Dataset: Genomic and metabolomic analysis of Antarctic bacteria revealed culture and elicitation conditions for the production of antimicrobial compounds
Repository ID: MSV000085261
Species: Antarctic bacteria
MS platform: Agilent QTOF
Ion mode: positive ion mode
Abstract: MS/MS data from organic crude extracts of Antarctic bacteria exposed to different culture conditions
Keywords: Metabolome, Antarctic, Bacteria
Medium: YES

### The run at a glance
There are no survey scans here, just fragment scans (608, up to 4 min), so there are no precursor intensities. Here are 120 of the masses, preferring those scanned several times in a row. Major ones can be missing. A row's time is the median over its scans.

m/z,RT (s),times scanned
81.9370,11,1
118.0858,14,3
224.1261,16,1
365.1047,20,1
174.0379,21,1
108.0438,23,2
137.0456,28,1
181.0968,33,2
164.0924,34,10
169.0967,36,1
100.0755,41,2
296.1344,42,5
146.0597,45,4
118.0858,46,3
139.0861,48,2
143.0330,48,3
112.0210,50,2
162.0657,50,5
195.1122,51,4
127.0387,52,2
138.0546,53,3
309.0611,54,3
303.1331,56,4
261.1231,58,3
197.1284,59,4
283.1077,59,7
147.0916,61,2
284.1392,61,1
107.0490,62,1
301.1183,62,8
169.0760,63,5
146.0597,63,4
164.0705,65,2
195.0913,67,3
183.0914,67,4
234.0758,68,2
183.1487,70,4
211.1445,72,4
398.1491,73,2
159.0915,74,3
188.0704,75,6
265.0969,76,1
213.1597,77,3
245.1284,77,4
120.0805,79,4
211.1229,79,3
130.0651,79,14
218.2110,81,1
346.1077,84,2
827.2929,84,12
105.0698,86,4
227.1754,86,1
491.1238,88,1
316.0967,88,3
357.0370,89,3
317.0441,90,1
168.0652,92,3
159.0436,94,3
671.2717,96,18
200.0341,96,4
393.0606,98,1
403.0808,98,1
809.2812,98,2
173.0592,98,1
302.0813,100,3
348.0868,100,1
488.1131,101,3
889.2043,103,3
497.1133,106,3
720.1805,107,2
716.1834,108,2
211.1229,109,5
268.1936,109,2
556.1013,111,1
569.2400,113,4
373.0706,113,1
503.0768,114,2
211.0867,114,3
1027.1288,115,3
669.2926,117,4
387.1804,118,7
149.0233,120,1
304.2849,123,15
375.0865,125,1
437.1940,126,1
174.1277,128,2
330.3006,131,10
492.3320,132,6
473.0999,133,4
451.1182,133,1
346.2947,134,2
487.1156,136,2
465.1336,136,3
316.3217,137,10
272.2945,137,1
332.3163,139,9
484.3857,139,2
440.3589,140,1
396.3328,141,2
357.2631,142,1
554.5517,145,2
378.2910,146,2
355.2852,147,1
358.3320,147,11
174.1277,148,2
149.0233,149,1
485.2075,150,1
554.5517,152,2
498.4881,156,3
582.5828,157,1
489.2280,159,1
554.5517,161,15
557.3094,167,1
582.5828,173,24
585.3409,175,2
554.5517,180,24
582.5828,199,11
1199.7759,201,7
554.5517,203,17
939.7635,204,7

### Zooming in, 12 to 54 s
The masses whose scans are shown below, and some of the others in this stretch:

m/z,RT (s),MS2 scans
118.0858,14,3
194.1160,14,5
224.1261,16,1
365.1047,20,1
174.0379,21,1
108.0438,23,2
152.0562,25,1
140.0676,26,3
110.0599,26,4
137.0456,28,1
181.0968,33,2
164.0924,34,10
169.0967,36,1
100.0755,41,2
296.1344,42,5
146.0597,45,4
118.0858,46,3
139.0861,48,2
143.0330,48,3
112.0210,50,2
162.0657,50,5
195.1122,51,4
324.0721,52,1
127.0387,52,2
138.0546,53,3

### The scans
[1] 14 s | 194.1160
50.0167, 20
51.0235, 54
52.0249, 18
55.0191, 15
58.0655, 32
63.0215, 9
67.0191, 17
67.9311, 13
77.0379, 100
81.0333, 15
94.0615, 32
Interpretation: Tentatively 3,4-Methylenedioxy-N-methylamphetamine (MDMA), CNC(C)Cc1ccc2c(c1)OCO2 (C11H15NO2, [M+H]+).
Peak assignments: 51.0235: C4H3+; 55.0191: C3H3O+; 58.0655: C3H8N+; 63.0215: C5H3+; 67.0191: C4H3O+; 77.0379: C6H5+; 81.0333: C5H5O+
Possible structures for C11H15NO2 [M+H]+ (probability): 0.69 3,4-Methylenedioxy-N-methylamphetamine (MDMA), CNC(C)Cc1ccc2c(c1)OCO2; 0.31 none of these

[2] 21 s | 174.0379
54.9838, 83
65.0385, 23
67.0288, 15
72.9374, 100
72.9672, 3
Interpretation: Ion formula probably C5H5N5NaO+. Another ion of the same compound would help confirm this. Some main peaks are unassigned, so the spectrum may be mixed.

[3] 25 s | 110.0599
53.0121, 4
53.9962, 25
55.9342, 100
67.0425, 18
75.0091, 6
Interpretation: Ion C6H8NO+, likely [M+H]+ of C6H7NO; structure open. Some main peaks are unassigned, so the spectrum may be mixed.

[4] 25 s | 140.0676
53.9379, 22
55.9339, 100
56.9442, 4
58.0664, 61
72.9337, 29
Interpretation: Ion formula C5H11NNaO2+; adduct and structure open. Another ion of the same compound would help confirm this. Some main peaks are unassigned, so the spectrum may be mixed.

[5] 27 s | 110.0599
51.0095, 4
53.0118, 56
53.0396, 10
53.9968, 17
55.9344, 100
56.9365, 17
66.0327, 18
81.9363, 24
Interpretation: Ion formula probably C6H8NO+. Some main peaks are unassigned, so the spectrum may be mixed.

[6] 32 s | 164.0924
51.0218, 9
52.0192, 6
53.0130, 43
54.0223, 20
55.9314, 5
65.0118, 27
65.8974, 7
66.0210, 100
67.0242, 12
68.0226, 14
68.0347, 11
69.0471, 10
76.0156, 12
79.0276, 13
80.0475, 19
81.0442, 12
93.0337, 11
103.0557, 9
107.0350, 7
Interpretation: Likely 6-dimethylaminopurine, CN(C)c1ncnc2nc[nH]c12 (C7H9N5, [M+H]+).
Peak assignments: 51.0218: C4H3+; 52.0192: C3H2N+; 53.0130: C2HN2+; 65.0118: C3HN2+ (C4H9N3 lost); 79.0276: C4H3N2+ (C3H7N3 lost); 81.0442: C4H5N2+ (C3H5N3 lost); 107.0350: C4H3N4+ (C3H7N lost)
Possible structures for C7H9N5 [M+H]+ (probability): 0.83 6-dimethylaminopurine, CN(C)c1ncnc2nc[nH]c12; 0.17 none of these

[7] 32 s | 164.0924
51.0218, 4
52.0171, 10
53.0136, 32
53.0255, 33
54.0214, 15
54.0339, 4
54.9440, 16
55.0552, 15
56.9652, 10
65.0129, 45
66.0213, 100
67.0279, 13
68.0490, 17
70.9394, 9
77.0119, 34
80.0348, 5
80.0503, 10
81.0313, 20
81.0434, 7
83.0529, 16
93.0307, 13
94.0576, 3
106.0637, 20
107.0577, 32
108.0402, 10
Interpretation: Ion formula probably C7H10N5+.
Peak assignments: 52.0171: C3H2N+; 53.0136: C2HN2+; 55.0552: C4H7+; 65.0129: C3HN2+ (C4H9N3 lost); 67.0279: C3H3N2+ (C4H7N3 lost); 68.0490: C4H6N+ (C3H4N4 lost); 77.0119: C4HN2+ (C3H9N3 lost); 80.0503: C5H6N+ (C2H4N4 lost); 81.0434: C4H5N2+ (C3H5N3 lost)

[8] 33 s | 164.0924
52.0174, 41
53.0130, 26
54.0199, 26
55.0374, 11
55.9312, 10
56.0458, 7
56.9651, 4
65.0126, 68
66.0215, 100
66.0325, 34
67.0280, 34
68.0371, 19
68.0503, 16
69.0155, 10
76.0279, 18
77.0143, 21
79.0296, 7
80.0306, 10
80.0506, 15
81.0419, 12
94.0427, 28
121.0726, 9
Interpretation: Tentatively 6-dimethylaminopurine, CN(C)c1ncnc2nc[nH]c12 (C7H9N5, [M+H]+).
Peak assignments: 52.0174: C3H2N+; 53.0130: C2HN2+; 65.0126: C3HN2+ (C4H9N3 lost); 66.0325: C4H4N+ (C3H6N4 lost); 67.0280: C3H3N2+ (C4H7N3 lost); 68.0503: C4H6N+ (C3H4N4 lost); 77.0143: C4HN2+ (C3H9N3 lost); 79.0296: C4H3N2+ (C3H7N3 lost); 80.0506: C5H6N+ (C2H4N4 lost)
Possible structures for C7H9N5 [M+H]+ (probability): 0.68 6-dimethylaminopurine, CN(C)c1ncnc2nc[nH]c12; 0.05 N,N-dimethylpurin-9-amine, CN(C)n1cnc2cncnc21; 0.27 none of these

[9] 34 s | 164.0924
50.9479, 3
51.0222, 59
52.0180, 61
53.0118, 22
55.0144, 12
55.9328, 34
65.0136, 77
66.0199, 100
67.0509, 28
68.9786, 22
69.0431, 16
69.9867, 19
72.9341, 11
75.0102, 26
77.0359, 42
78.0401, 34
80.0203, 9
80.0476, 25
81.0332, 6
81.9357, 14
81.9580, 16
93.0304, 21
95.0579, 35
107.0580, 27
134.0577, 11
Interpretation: Ion C7H10N5+, likely [M+H]+ of C7H9N5; structure open.
Peak assignments: 51.0222: C4H3+; 52.0180: C3H2N+; 53.0118: C2HN2+; 65.0136: C3HN2+ (C4H9N3 lost); 69.0431: C3H5N2+ (C4H5N3 lost); 80.0476: C5H6N+ (C2H4N4 lost)

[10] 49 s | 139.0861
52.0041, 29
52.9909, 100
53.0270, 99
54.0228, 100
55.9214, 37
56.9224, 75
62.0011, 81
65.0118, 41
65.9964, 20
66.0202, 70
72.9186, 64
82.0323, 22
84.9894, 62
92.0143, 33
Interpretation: Ion formula probably C7H11N2O+. Some main peaks are unassigned, so the spectrum may be mixed.

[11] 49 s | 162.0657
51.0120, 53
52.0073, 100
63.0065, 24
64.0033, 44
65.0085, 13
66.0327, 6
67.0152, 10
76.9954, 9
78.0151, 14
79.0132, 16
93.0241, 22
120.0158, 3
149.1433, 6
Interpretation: Ion formula C8H8N3O+; adduct and structure open. This scan alone may not settle the call. Some main peaks are unassigned, so the spectrum may be mixed.

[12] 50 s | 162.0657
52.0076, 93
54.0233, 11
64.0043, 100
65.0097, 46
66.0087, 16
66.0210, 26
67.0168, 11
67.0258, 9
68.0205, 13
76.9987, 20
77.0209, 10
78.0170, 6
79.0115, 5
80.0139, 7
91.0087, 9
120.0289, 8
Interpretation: Ion formula probably C8H8N3O+. This scan alone may not settle the call. Some main peaks are unassigned, so the spectrum may be mixed.

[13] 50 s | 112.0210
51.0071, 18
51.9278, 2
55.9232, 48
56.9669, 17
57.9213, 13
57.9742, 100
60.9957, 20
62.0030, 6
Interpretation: Reads as inorganic or metal-containing ion.

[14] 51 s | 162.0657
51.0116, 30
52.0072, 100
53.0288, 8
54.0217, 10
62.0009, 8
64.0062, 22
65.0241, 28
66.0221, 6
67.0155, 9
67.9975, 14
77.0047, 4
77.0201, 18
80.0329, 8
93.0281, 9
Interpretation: Ion formula probably C8H8N3O+. This scan alone may not settle the call. Some main peaks are unassigned, so the spectrum may be mixed.

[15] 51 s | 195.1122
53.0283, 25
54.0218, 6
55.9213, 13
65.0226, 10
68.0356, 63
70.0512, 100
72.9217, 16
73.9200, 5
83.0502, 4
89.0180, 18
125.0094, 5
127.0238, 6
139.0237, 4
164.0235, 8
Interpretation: Ion formula probably C10H15N2O2+.

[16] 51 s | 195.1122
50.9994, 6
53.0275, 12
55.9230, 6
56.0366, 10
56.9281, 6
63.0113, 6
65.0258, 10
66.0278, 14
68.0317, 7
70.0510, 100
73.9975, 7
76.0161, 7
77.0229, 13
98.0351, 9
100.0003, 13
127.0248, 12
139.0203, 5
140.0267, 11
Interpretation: Ion C10H15N2O2+, likely [M+H]+ of C10H14N2O2; structure open. This scan alone may not settle the call.

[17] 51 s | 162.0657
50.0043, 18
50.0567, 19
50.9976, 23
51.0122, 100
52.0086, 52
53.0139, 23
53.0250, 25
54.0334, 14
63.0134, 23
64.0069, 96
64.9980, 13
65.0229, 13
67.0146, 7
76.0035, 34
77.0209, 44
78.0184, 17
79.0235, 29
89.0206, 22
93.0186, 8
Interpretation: Ion formula C8H8N3O+; adduct and structure open. This scan alone may not settle the call. Some main peaks are unassigned, so the spectrum may be mixed.

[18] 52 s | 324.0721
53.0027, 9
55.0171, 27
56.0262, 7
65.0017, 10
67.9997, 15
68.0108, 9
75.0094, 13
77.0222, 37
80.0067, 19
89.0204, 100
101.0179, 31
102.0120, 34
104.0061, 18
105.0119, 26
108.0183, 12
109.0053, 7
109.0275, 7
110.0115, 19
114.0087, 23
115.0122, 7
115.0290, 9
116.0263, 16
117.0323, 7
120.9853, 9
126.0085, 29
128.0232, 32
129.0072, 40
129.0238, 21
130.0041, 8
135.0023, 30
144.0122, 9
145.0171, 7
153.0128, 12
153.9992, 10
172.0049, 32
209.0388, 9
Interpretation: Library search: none. No formula scored well. Low-mass fragments fit 77.0222 C2H5O3+, 55.0171 C3H3O+.

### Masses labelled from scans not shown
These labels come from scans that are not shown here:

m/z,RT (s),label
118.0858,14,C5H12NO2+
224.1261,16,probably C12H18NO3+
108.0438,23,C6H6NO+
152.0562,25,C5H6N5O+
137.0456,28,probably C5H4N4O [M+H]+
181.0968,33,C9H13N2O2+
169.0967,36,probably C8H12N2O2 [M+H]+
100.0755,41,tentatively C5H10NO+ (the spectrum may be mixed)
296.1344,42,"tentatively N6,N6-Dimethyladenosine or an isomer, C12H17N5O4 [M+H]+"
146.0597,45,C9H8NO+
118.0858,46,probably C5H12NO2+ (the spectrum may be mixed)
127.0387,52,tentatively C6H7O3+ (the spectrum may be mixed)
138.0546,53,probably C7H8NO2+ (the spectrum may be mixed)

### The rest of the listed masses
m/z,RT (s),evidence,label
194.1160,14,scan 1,"tentatively 3,4-Methylenedioxy-N-methylamphetamine (MDMA), C11H15NO2 [M+H]+"
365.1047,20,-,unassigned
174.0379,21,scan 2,tentatively C5H5N5NaO+ (the spectrum may be mixed)
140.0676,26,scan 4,probably C5H11NNaO2+ (the spectrum may be mixed)
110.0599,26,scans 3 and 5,probably C6H7NO [M+H]+ (the spectrum may be mixed)
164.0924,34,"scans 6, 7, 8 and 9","likely 6-dimethylaminopurine, C7H9N5 [M+H]+"
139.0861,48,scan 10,tentatively C7H11N2O+ (the spectrum may be mixed)
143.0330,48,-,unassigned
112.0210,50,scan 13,probably an inorganic or metal-containing ion
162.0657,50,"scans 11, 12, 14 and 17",probably C8H8N3O+ (the spectrum may be mixed)
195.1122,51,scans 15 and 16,probably C10H14N2O2 [M+H]+
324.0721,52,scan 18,unassigned